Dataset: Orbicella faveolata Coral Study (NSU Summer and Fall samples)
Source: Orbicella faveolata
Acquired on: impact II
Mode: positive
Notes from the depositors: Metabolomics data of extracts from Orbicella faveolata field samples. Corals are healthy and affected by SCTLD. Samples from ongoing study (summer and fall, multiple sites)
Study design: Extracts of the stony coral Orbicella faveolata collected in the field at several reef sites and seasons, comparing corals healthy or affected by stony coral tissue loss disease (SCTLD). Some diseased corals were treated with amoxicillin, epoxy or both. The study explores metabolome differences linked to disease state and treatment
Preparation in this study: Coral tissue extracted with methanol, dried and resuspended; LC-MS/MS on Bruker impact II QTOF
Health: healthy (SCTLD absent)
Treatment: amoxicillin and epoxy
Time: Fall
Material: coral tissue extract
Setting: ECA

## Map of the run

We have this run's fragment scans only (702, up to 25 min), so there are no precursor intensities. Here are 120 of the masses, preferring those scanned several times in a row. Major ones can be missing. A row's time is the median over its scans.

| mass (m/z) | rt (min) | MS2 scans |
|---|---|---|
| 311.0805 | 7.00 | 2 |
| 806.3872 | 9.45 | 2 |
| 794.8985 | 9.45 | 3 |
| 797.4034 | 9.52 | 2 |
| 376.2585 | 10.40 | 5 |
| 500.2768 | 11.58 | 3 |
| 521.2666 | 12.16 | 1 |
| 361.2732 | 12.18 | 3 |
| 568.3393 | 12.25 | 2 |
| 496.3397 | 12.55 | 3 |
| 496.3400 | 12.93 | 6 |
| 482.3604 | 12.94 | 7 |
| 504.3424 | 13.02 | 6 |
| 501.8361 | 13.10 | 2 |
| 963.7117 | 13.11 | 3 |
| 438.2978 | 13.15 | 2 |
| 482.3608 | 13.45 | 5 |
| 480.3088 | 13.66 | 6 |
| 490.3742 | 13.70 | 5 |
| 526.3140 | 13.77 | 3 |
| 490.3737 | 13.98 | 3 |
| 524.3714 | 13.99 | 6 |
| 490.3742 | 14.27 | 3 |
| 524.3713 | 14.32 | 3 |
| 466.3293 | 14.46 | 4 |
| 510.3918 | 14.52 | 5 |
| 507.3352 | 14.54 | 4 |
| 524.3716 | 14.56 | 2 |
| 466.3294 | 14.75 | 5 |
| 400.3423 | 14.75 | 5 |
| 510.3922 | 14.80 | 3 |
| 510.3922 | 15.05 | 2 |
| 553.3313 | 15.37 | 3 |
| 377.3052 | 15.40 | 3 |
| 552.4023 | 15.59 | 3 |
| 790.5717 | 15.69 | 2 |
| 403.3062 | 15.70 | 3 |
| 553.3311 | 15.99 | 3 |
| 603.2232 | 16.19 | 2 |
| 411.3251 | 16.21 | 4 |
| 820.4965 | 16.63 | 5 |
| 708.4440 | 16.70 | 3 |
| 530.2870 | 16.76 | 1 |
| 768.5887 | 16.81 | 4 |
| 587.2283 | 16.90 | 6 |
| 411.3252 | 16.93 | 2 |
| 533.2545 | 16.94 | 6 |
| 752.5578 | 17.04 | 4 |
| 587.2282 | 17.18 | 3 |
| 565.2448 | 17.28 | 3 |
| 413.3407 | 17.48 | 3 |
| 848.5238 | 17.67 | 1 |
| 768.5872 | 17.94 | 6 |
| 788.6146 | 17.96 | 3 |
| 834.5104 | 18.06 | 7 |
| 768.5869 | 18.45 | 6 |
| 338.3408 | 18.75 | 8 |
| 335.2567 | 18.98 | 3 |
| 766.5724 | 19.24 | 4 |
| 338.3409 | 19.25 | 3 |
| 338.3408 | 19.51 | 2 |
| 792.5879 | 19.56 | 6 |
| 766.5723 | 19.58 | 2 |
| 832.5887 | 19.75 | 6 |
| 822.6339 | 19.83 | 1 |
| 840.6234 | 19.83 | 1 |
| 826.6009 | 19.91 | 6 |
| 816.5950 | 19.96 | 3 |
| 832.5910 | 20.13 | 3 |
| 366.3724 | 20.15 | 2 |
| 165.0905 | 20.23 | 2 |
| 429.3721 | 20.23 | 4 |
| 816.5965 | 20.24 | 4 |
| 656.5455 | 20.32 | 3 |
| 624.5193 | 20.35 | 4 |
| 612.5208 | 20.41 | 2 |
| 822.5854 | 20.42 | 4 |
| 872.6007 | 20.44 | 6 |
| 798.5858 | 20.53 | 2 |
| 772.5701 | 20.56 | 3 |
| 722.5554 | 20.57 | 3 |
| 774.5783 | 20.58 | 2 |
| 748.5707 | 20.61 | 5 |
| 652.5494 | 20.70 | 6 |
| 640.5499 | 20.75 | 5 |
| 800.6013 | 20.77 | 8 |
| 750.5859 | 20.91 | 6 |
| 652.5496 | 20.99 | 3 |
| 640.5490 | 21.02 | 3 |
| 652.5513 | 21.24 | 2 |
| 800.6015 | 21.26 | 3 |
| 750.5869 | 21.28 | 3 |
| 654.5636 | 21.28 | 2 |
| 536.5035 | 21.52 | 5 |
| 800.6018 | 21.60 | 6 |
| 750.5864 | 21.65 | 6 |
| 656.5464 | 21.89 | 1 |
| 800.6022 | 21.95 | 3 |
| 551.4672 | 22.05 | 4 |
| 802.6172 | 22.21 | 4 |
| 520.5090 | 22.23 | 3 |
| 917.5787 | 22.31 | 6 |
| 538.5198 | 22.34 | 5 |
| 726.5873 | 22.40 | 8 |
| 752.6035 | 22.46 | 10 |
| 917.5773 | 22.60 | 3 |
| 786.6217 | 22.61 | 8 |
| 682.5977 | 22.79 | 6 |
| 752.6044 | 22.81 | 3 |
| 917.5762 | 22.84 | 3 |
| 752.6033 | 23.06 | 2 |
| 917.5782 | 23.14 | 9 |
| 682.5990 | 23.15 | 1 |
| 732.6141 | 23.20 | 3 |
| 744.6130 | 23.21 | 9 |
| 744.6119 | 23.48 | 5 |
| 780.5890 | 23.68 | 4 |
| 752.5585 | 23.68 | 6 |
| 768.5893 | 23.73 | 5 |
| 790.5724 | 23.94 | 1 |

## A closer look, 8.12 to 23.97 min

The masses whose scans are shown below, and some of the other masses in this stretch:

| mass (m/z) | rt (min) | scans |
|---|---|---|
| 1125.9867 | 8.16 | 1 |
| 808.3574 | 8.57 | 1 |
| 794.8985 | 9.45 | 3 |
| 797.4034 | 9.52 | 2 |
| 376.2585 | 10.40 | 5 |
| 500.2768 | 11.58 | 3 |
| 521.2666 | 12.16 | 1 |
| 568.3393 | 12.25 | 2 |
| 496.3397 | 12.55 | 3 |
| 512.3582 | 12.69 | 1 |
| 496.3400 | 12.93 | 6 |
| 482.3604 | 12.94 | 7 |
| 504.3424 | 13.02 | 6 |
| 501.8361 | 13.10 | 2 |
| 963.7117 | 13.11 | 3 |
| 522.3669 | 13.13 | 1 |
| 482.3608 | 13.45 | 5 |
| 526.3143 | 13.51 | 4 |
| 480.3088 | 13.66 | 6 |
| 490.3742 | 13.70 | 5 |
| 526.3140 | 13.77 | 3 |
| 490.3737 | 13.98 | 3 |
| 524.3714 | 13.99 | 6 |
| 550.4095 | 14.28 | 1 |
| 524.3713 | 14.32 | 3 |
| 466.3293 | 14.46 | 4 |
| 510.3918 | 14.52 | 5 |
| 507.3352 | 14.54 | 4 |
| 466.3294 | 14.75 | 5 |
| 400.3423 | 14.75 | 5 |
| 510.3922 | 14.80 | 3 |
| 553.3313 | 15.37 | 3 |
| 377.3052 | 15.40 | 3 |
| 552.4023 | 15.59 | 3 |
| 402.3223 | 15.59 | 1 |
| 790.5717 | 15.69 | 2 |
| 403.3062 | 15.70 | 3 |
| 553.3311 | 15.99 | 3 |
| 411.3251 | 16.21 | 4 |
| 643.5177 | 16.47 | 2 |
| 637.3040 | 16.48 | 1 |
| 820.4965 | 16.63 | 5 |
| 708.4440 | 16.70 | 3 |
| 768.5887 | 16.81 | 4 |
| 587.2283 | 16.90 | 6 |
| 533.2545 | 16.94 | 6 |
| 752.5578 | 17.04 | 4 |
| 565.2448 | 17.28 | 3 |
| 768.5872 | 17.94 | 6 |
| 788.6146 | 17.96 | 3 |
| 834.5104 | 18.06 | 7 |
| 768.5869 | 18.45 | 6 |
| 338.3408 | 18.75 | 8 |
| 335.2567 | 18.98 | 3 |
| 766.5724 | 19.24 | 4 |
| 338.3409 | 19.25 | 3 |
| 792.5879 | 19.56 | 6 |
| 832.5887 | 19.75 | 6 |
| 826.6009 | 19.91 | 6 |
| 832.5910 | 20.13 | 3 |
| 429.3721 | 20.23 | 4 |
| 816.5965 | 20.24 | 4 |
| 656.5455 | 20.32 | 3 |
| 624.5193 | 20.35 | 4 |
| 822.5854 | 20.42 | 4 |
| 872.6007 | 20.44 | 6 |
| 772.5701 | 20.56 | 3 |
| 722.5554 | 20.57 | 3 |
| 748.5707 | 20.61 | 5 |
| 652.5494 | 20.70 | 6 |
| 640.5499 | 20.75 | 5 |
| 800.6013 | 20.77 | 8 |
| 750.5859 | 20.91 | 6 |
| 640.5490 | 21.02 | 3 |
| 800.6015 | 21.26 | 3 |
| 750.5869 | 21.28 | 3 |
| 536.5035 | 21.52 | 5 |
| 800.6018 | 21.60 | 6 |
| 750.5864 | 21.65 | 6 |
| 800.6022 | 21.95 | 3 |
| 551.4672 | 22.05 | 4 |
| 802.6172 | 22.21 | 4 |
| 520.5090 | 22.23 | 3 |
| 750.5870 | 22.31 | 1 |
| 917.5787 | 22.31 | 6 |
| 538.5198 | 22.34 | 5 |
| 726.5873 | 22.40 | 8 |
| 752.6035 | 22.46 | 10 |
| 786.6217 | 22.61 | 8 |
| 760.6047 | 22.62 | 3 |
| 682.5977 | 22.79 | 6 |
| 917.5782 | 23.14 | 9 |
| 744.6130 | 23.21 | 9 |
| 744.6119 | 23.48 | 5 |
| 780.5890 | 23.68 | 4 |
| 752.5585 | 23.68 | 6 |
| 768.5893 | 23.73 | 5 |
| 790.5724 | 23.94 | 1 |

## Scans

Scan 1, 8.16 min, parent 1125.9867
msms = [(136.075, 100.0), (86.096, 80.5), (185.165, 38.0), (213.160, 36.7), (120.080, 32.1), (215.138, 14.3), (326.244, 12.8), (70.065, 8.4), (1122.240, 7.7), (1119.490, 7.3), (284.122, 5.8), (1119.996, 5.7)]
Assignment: Small ions: 120.080 C8H10N+, 86.096 C5H12N+, 70.065 C4H8N+. Often a marker: 120.080 (phenylalanine immonium), 86.096 (leucine or isoleucine immonium); isomers are possible.

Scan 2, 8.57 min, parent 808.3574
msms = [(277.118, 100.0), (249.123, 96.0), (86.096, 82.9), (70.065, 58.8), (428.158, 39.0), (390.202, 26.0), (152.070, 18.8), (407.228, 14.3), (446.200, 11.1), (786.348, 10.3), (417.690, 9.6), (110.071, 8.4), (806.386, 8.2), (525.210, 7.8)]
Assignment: Small ions: 86.096 C5H12N+, 70.065 C4H8N+. Often a marker: 86.096 (leucine or isoleucine immonium), 70.065 (proline immonium); isomers are possible.

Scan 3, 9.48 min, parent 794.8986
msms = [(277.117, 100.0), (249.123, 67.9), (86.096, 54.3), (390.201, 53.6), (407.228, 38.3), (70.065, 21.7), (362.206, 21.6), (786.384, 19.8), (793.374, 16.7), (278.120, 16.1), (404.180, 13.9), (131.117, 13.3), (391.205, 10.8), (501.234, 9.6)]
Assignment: Small ions: 86.096 C5H12N+, 70.065 C4H8N+. Often a marker: 86.096 (leucine or isoleucine immonium), 70.065 (proline immonium); isomers are possible.

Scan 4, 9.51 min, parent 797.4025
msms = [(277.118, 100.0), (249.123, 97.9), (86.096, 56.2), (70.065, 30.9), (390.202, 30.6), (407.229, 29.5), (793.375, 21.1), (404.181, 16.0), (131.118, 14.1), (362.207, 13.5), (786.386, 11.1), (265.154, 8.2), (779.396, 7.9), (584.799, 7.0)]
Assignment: Ion formula probably C40H57N6O11+.
Annotated peaks:
  70.065 = C4H8N+
  86.096 = C5H12N+
  131.118 = C6H15N2O+
  249.123 = C13H17N2O3+
  265.154 = C14H21N2O3+
  277.118 = C14H17N2O4+
  362.207 = C19H28N3O4+
  390.202 = C20H28N3O5+
  404.181 = C20H26N3O6+
  779.396 = C40H55N6O10+ loss of H2O

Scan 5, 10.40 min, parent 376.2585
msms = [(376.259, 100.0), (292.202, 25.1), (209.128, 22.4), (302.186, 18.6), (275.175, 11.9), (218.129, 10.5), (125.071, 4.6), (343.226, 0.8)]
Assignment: Tentatively CC(C)(C)C(=O)Nc1cc(NC(=O)C(C)(C)C)cc(NC(=O)C(C)(C)C)c1 (C21H33N3O3, [M+H]+). Likely class: Benzene and substituted derivatives.
Candidates for C21H33N3O3 [M+H]+, with the chance of each:
  CC(C)(C)C(=O)Nc1cc(NC(=O)C(C)(C)C)cc(NC(=O)C(C)(C)C)c1: 0.68
  none of these: 0.32
Annotated peaks:
  125.071 = C6H9N2O+
  209.128 = C11H17N2O2+
  218.129 = C12H16N3O+
  275.175 = C16H23N2O2+
  292.202 = C16H26N3O2+ loss of C5H8O
  302.186 = C17H24N3O2+ loss of C4H10O
  376.259 = precursor

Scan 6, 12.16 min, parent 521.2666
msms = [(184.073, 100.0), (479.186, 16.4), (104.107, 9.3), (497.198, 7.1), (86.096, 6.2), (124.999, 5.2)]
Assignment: Small ions: 104.107 C5H14NO+, 86.096 C5H12N+.

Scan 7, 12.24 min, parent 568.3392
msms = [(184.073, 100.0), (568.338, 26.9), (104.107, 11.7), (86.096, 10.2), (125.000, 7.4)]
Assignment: Likely the lipid LPC 22:6 (C30H50NO7P, [M+H]+).
Annotated peaks:
  86.096 = C5H12N+
  104.107 = C5H14NO+
  125.000 = C2H6O4P+
  568.338 = precursor

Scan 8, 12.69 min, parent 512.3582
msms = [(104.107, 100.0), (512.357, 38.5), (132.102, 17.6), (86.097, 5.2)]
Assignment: [M+H]+ of C28H49NO7; a weak lead is LDGCC 18:3, CCC=CCC=CCC=CCCCCCCCC(=O)OCC(O)COC(OCC[N+](C)(C)C)C(=O)[O-] or something close to it. This scan alone may not settle the call.
Candidates for C28H49NO7 [M+H]+, with the chance of each:
  LDGCC 18:3, CCC=CCC=CCC=CCCCCCCCC(=O)OCC(O)COC(OCC[N+](C)(C)C)C(=O)[O-]: 0.25
  none of these: 0.75
Annotated peaks:
  86.097 = C5H12N+
  104.107 = C5H14NO+
  132.102 = C6H14NO2+
  512.357 = precursor

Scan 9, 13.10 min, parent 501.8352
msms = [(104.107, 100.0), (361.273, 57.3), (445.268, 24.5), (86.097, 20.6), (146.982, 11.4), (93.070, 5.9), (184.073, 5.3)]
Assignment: Small ions: 104.107 C5H14NO+, 93.070 C7H9+, 86.097 C5H12N+. Often a marker: 104.107 (choline); isomers are possible.

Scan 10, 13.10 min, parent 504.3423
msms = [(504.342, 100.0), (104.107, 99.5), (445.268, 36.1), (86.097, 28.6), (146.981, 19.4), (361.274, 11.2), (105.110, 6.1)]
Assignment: Tentatively the lipid LPC O-16:0 (C24H52NO6P, [M+Na]+).
Annotated peaks:
  86.097 = C5H12N+
  104.107 = C5H14NO+
  146.981 = C2H5NaO4P+
  361.274 = C23H37O3+
  445.268 = C21H43NaO6P+ loss of C3H9N
  504.342 = precursor

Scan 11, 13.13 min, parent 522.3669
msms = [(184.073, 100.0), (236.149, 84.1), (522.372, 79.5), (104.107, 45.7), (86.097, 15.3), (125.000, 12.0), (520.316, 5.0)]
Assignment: Small ions: 104.107 C5H14NO+, 86.097 C5H12N+. Often a marker: 104.107 (choline); isomers are possible.

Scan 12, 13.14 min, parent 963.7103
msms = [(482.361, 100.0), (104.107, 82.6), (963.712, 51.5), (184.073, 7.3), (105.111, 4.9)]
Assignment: Ion formula probably C48H105N2O12P2+. Likely class: Glycerophospholipids.
Annotated peaks:
  104.107 = C5H14NO+
  963.712 = precursor

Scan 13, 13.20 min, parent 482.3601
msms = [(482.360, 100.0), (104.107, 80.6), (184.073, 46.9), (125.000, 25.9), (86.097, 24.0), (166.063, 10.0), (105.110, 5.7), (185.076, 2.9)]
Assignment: Comes out with scan 10, and the two masses fit one molecule, C24H52NO6P, as [M+Na]+ there and [M+H]+ here. Lipid LPC O-16:0 (C24H52NO6P, [M+H]+), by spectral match. Belongs to ether lysophosphatidylcholine.
Annotated peaks:
  86.097 = C5H12N+
  104.107 = C5H14NO+
  125.000 = C2H6O4P+
  166.063 = C5H13NO3P+
  482.360 = precursor

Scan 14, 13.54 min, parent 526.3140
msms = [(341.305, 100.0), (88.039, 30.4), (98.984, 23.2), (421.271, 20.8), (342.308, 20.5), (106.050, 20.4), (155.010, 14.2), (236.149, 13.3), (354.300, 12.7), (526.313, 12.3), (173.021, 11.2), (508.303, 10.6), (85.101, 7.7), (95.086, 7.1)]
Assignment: Tentatively the lipid LPS 18:0 (C24H48NO9P, [M+H]+).
Annotated peaks:
  85.101 = C6H13+
  88.039 = C3H6NO2+
  95.086 = C7H11+
  98.984 = H4O4P+
  106.050 = C3H8NO3+
  155.010 = C3H8O5P+
  173.021 = C3H10O6P+
  236.149 = C10H22NO5+
  341.305 = C21H41O3+
  354.300 = C21H40NO3+
  421.271 = C21H42O6P+
  508.303 = C24H47NO8P+ loss of H2O
  526.313 = precursor

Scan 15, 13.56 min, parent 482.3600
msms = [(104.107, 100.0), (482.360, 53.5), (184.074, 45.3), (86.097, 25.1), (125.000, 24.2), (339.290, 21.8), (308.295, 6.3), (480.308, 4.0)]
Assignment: Likely the lipid LPC O-16:0 (C24H52NO6P, [M+H]+).
Annotated peaks:
  86.097 = C5H12N+
  104.107 = C5H14NO+
  125.000 = C2H6O4P+
  339.290 = C21H39O3+
  482.360 = precursor

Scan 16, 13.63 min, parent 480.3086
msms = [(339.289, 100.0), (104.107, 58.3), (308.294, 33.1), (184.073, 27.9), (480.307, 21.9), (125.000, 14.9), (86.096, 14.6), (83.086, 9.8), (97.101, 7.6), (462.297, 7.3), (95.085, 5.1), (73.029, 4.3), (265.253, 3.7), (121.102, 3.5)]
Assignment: Composition C23H47NO7P+; not identified further. Likely class: Glycerophospholipids.
Annotated peaks:
  73.029 = C3H5O2+
  83.086 = C6H11+
  86.096 = C5H12N+
  95.085 = C7H11+
  97.101 = C7H13+
  104.107 = C5H14NO+
  125.000 = C2H6O4P+
  308.294 = C20H38NO+
  339.289 = C21H39O3+
  462.297 = C23H45NO6P+ loss of H2O
  480.307 = precursor

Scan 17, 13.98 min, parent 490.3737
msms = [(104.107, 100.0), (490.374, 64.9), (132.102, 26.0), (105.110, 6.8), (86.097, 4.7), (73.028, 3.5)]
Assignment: Likely LDGCC 16:0, CCCCCCCCCCCCCCCC(=O)OCC(O)COC(OCC[N+](C)(C)C)C(=O)[O-] or a close isomer (C26H51NO7, [M+H]+).
Annotated peaks:
  86.097 = C5H12N+
  104.107 = C5H14NO+
  132.102 = C6H14NO2+
  490.374 = precursor

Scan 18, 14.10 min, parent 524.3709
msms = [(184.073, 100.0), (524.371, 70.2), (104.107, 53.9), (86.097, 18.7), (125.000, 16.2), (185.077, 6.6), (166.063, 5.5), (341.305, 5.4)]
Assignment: Fragments are those of a lysophosphatidylcholine. Mass fits LPC 18:0, C26H54NO7P, as [M+H]+. The spectrum gives chain length, not branching or attachment site.
Annotated peaks:
  86.097 = C5H12N+
  104.107 = C5H14NO+
  125.000 = C2H6O4P+
  166.063 = C5H13NO3P+
  341.305 = C21H41O3+
  524.371 = precursor

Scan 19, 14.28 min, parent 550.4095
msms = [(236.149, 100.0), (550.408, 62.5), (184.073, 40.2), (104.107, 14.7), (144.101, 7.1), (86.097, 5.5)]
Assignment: Level 3: LDGTS 22:4 | C32H55NO6 | [M+H]+.
Annotated peaks:
  144.101 = C7H14NO2+
  236.149 = C10H22NO5+
  550.408 = precursor

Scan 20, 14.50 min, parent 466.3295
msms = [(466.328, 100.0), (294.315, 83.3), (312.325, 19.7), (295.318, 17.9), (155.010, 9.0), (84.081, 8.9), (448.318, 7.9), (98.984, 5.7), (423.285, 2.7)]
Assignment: Ion C23H49NO6P+, likely [M+H]+ of C23H48NO6P; structure open. Likely class: Glycerophospholipids.
Candidates for C23H48NO6P [M+H]+, with the chance of each:
  CCCCCCCCC=CCCCCCCCCNCCOP(=O)(O)OCC(O)CO (in silico): 0.09
  none of these: 0.91
Annotated peaks:
  84.081 = C5H10N+
  98.984 = H4O4P+
  155.010 = C3H8O5P+
  294.315 = C20H40N+
  312.325 = C20H42NO+
  448.318 = C23H47NO5P+ loss of H2O
  466.328 = precursor

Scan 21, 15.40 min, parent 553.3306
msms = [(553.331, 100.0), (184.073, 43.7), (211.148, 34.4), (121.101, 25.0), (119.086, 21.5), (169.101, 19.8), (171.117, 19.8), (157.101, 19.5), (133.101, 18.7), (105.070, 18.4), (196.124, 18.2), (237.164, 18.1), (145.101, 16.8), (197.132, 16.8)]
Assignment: Small ions: 171.117 C13H15+, 169.101 C13H13+, 157.101 C12H13+, 145.101 C11H13+, 133.101 C10H13+, 121.101 C9H13+, 119.086 C9H11+, 105.070 C8H9+.

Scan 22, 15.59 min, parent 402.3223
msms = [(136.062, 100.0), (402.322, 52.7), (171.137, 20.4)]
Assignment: Ion C23H40N5O+, likely [M+H]+ of C23H39N5O; structure open. This scan alone may not settle the call.
Candidates for C23H39N5O [M+H]+, with the chance of each:
  CCCCCCCCCCCCCCCCCC(=O)Nc1ncnc2nc[nH]c12 (in silico): 0.15
  none of these: 0.85
Annotated peaks:
  136.062 = C5H6N5+
  402.322 = precursor

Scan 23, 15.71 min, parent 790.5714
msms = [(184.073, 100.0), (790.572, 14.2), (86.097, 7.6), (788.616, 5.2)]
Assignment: Ion C46H81NO7P+, likely [M+H]+ of C46H80NO7P; structure open. Likely class: Glycerophospholipids.
Annotated peaks:
  86.097 = C5H12N+
  790.572 = precursor

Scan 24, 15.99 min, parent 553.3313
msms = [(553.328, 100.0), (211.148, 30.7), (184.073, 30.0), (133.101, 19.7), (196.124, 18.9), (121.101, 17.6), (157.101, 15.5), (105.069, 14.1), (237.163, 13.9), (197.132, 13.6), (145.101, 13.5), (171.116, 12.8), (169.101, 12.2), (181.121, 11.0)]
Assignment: Small ions: 169.101 C13H13+, 157.101 C12H13+, 145.101 C11H13+, 133.101 C10H13+, 121.101 C9H13+, 105.069 C8H9+.

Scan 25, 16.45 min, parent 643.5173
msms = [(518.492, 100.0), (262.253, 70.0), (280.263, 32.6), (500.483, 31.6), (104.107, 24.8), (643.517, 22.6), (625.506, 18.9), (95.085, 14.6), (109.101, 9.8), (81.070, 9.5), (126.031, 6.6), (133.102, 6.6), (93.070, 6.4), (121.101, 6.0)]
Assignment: Ion C36H72N2O5P+, likely [M+H]+ of C36H71N2O5P; structure open.
Candidates for C36H71N2O5P [M+H]+, with the chance of each:
  CCCCCCCCCC=CCCC=CC(O)C(COP(=O)(O)CCN)NC(=O)CCCCCCCCCCCCCCC: 0.57
  none of these: 0.43
Annotated peaks:
  81.070 = C6H9+
  93.070 = C7H9+
  95.085 = C7H11+
  104.107 = C5H14NO+
  109.101 = C8H13+
  121.101 = C9H13+
  126.031 = C2H9NO3P+
  133.102 = C10H13+
  262.253 = C18H32N+
  280.263 = C18H34NO+
  500.483 = C34H62NO+
  518.492 = C34H64NO2+
  625.506 = C36H70N2O4P+ loss of H2O
  643.517 = precursor

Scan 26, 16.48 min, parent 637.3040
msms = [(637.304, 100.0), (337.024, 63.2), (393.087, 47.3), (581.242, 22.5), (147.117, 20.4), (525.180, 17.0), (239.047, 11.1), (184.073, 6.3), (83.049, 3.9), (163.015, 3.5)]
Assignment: Tentatively CC(C)(C)c1ccc(OP2(=O)OCC3(CO2)COP(=O)(Oc2ccc(C(C)(C)C)cc2C(C)(C)C)OC3)c(C(C)(C)C)c1 (C33H50O8P2, [M+H]+).
Candidates for C33H50O8P2 [M+H]+, with the chance of each:
  CC(C)(C)c1ccc(OP2(=O)OCC3(CO2)COP(=O)(Oc2ccc(C(C)(C)C)cc2C(C)(C)C)OC3)c(C(C)(C)C)c1: 0.63
  none of these: 0.37
Annotated peaks:
  83.049 = C5H7O+
  147.117 = C11H15+
  163.015 = C5H8O4P+
  239.047 = C11H12O4P+
  337.024 = C11H15O8P2+
  393.087 = C15H23O8P2+
  525.180 = C25H35O8P2+
  581.242 = C29H43O8P2+ loss of C4H8
  637.304 = precursor

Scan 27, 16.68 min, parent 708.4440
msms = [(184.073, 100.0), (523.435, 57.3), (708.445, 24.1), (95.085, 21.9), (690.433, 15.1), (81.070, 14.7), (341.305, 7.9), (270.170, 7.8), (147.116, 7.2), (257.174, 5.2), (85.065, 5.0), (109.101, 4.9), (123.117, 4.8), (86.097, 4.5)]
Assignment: Tentatively the lipid PS 29:1;O (C35H66NO11P, [M+H]+).
Annotated peaks:
  81.070 = C6H9+
  85.065 = C5H9O+
  86.097 = C5H12N+
  95.085 = C7H11+
  109.101 = C8H13+
  123.117 = C9H15+
  147.116 = C11H15+
  257.174 = C14H25O4+
  270.170 = C14H24NO4+
  341.305 = C21H41O3+
  523.435 = C32H59O5+
  690.433 = C35H65NO10P+ loss of H2O
  708.445 = precursor

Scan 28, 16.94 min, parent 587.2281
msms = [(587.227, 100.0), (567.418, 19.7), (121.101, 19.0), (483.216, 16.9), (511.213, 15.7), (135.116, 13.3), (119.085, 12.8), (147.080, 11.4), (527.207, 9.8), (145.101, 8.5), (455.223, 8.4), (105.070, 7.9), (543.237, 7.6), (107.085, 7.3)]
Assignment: Losses from the precursor: CO2 to 543.237, C2H4O2 to 527.207. Small ions: 145.101 C11H13+, 135.116 C10H15+, 121.101 C9H13+, 119.085 C9H11+, 107.085 C8H11+, 105.070 C8H9+.

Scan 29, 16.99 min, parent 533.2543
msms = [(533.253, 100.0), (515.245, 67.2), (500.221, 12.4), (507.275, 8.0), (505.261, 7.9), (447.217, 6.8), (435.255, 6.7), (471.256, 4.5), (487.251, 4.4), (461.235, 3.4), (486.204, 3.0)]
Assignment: Ion C33H33N4O3+, likely [M+H]+ of C33H32N4O3; structure open. Likely class: Tetrapyrroles and derivatives. This scan alone may not settle the call.
Annotated peaks:
  435.255 = C29H31N4+ loss of C4H2O3
  447.217 = C29H27N4O+ loss of C4H6O2
  461.235 = C30H29N4O+ loss of C3H4O2
  471.256 = C32H31N4+ loss of CH2O3
  487.251 = C32H31N4O+ loss of CH2O2
  500.221 = C32H28N4O2+•
  505.261 = C32H33N4O2+ loss of CO
  515.245 = C33H31N4O2+ loss of H2O
  533.253 = precursor

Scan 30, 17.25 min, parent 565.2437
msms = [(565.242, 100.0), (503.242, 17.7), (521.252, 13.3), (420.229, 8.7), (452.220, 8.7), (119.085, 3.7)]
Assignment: Small ions: 119.085 C9H11+. Formula candidates: C32H37O9+, score 0.27.

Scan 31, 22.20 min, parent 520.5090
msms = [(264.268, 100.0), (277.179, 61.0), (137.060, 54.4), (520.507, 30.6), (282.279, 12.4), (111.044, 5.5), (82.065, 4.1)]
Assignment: Composition C34H66NO2+; not identified further. Likely class: Sphingolipids.
Annotated peaks:
  82.065 = C5H8N+
  111.044 = C6H7O2+
  137.060 = C8H9O2+
  264.268 = C18H34N+
  282.279 = C18H36NO+
  520.507 = precursor

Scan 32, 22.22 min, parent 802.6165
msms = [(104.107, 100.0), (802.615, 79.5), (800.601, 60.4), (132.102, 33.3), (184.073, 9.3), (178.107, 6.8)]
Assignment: Ion C48H84NO8+, likely [M+H]+ of C48H83NO8; structure open. Likely class: Glycerolipids.
Annotated peaks:
  104.107 = C5H14NO+
  132.102 = C6H14NO2+
  178.107 = C7H16NO4+
  802.615 = precursor

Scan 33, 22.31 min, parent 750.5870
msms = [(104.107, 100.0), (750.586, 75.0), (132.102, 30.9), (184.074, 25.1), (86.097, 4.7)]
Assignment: Composition C44H80NO8+; not identified further.
Annotated peaks:
  86.097 = C5H12N+
  104.107 = C5H14NO+
  132.102 = C6H14NO2+
  750.586 = precursor

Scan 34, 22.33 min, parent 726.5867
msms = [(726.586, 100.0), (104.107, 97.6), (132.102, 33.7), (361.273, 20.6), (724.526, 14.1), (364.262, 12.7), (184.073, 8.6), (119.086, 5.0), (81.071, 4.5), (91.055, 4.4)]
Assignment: Ion C42H80NO8+, likely [M+H]+ of C42H79NO8; structure open. Likely class: Glycerolipids.
Annotated peaks:
  81.071 = C6H9+
  91.055 = C7H7+
  104.107 = C5H14NO+
  119.086 = C9H11+
  132.102 = C6H14NO2+
  361.273 = C23H37O3+
  364.262 = C25H34NO+
  726.586 = precursor

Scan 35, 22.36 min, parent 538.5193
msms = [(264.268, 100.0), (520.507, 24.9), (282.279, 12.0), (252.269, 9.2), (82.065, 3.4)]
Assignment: Level 3: Cer 18:1;O2/16:0 | C34H67NO3 | [M+H]+. Double-bond positions are not determined.
Annotated peaks:
  252.269 = C17H34N+
  264.268 = C18H34N+
  282.279 = C18H36NO+
  520.507 = C34H66NO2+ loss of H2O

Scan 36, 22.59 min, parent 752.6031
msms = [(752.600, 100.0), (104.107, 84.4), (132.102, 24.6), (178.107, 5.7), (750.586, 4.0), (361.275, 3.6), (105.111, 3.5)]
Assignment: Ion formula probably C44H82NO8+.
Annotated peaks:
  104.107 = C5H14NO+
  132.102 = C6H14NO2+
  178.107 = C7H16NO4+
  361.275 = C23H37O3+
  752.600 = precursor

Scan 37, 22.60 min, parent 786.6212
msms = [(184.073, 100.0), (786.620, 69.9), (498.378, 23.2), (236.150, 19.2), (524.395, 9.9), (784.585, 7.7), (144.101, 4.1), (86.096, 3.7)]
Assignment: Fragments are those of a DGTS or DGTA betaine lipid. Mass fits DGTS 38:5, C48H83NO7, as [M+H]+. Sum composition; the individual chains are not resolved.
Annotated peaks:
  144.101 = C7H14NO2+
  236.150 = C10H22NO5+
  498.378 = C28H52NO6+
  524.395 = C30H54NO6+
  786.620 = precursor

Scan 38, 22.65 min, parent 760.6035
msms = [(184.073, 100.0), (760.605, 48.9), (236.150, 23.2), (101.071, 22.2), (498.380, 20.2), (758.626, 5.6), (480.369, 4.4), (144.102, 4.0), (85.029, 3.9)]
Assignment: Level 3: DGTS 36:4 | C46H81NO7 | [M+H]+.
Annotated peaks:
  236.150 = C10H22NO5+
  480.369 = C28H50NO5+
  498.380 = C28H52NO6+
  760.605 = precursor

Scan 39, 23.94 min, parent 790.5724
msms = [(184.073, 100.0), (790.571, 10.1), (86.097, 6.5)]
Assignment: Composition C44H82NNaO7P+; not identified further. Likely class: Glycerophospholipids. This ion alone may not settle the call.
Annotated peaks:
  86.097 = C5H12N+
  790.571 = precursor

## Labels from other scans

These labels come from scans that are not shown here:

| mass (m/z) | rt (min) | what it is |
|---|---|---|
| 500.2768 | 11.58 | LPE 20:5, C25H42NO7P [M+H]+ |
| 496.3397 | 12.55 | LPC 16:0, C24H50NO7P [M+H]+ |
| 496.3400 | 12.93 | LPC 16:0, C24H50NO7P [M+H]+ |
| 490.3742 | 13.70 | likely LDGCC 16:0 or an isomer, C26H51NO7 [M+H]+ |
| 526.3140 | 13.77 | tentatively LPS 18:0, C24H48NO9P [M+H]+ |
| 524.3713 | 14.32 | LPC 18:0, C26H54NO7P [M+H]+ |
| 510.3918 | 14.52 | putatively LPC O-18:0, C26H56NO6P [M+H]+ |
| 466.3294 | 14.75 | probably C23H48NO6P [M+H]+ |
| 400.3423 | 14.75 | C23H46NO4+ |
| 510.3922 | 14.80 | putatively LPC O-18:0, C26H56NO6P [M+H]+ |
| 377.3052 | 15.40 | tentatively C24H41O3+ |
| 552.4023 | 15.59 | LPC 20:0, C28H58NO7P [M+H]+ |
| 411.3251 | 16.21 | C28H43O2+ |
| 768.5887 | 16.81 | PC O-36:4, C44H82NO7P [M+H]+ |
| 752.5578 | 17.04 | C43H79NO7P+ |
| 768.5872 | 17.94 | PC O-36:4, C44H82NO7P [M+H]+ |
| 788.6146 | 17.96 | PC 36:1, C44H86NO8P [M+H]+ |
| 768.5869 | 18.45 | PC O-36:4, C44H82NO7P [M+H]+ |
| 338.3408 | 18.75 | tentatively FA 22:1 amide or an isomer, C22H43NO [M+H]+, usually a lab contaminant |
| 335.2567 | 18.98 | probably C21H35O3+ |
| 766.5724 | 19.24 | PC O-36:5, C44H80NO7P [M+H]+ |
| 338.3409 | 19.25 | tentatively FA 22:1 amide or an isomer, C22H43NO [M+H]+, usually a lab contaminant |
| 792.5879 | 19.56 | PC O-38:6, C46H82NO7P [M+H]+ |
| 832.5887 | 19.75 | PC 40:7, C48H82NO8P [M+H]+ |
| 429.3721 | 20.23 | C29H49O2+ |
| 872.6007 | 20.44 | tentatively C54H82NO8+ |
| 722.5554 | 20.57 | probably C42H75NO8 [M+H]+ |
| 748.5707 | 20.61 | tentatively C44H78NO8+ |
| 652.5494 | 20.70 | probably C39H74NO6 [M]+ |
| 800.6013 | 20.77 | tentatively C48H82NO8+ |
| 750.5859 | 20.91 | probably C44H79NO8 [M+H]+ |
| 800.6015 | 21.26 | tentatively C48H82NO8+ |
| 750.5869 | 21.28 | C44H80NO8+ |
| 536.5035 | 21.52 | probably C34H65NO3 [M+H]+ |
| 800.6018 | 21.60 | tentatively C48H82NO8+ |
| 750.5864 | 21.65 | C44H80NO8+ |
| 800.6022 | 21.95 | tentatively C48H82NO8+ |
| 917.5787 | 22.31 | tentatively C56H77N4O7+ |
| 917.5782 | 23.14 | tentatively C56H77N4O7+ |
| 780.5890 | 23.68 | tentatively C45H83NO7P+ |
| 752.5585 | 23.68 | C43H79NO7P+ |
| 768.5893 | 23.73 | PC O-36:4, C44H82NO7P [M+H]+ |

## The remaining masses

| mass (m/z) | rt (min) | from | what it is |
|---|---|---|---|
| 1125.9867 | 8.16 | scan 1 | no label |
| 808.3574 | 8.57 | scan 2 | no label |
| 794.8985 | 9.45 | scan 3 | no label |
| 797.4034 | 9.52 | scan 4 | tentatively C40H57N6O11+ |
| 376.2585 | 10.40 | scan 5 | tentatively CC(C)(C)C(=O)Nc1cc(NC(=O)C(C)(C)C)cc(NC(=O)C(C)(C)C)c1, C21H33N3O3 [M+H]+, usually a lab contaminant |
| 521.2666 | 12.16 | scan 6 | no label |
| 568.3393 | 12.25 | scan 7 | likely LPC 22:6, C30H50NO7P [M+H]+ |
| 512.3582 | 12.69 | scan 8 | tentatively LDGCC 18:3 or an isomer, C28H49NO7 [M+H]+ |
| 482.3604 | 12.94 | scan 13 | putatively LPC O-16:0, C24H52NO6P [M+H]+ |
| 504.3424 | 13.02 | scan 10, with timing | probably [M+Na]+ of the molecule that gives 482.3604 (putatively LPC O-16:0) |
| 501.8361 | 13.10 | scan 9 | no label |
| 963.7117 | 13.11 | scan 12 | tentatively C48H105N2O12P2+ |
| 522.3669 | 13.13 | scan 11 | no label |
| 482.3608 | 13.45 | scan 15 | likely LPC O-16:0, C24H52NO6P [M+H]+ |
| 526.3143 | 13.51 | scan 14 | tentatively LPS 18:0, C24H48NO9P [M+H]+ |
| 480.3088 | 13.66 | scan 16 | C23H47NO7P+ |
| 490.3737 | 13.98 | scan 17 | likely LDGCC 16:0 or an isomer, C26H51NO7 [M+H]+ |
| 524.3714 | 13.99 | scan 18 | LPC 18:0, C26H54NO7P [M+H]+ |
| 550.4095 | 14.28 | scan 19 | LDGTS 22:4, C32H55NO6 [M+H]+ |
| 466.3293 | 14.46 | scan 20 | probably C23H48NO6P [M+H]+ |
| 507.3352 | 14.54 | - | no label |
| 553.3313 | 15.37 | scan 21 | no label |
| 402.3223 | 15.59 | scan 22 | probably C23H39N5O [M+H]+ |
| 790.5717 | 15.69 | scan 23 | probably C46H80NO7P [M+H]+ |
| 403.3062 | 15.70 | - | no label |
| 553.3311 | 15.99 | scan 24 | no label |
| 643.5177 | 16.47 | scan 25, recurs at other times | probably C36H71N2O5P [M+H]+ (perhaps background, or a peak's tail) |
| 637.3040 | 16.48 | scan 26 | tentatively CC(C)(C)c1ccc(OP2(=O)OCC3(CO2)COP(=O)(Oc2ccc(C(C)(C)C)cc2C(C)(C)C)OC3)c(C(C)(C)C)c1, C33H50O8P2 [M+H]+, usually a lab contaminant |
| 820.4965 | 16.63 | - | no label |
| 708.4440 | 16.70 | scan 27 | tentatively PS 29:1;O, C35H66NO11P [M+H]+ |
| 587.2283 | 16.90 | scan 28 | no label |
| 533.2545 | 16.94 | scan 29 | probably C33H32N4O3 [M+H]+ |
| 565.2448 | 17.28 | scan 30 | no label |
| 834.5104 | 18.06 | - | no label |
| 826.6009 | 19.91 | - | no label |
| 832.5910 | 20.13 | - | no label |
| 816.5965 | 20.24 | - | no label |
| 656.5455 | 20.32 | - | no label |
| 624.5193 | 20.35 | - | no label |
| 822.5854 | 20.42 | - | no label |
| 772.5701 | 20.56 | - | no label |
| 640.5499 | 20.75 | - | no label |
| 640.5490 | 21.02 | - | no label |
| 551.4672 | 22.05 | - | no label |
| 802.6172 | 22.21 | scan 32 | probably C48H83NO8 [M+H]+ |
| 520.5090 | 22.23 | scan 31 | C34H66NO2+ |
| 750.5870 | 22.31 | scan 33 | C44H80NO8+ |
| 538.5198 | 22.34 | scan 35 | Cer 18:1;O2/16:0, C34H67NO3 [M+H]+ |
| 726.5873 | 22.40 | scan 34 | probably C42H79NO8 [M+H]+ |
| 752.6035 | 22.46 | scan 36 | tentatively C44H82NO8+ |
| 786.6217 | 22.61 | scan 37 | DGTS 38:5, C48H83NO7 [M+H]+ |
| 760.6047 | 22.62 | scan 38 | DGTS 36:4, C46H81NO7 [M+H]+ |
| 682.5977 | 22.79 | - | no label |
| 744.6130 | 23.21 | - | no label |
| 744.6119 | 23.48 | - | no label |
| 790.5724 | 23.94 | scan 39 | probably C44H82NNaO7P+ |

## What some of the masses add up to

- At 12.94 min, 2 masses probably come from one molecule, putatively LPC O-16:0 (C24H52NO6P): 482.3604 [M+H]+ and 504.3424 [M+Na]+.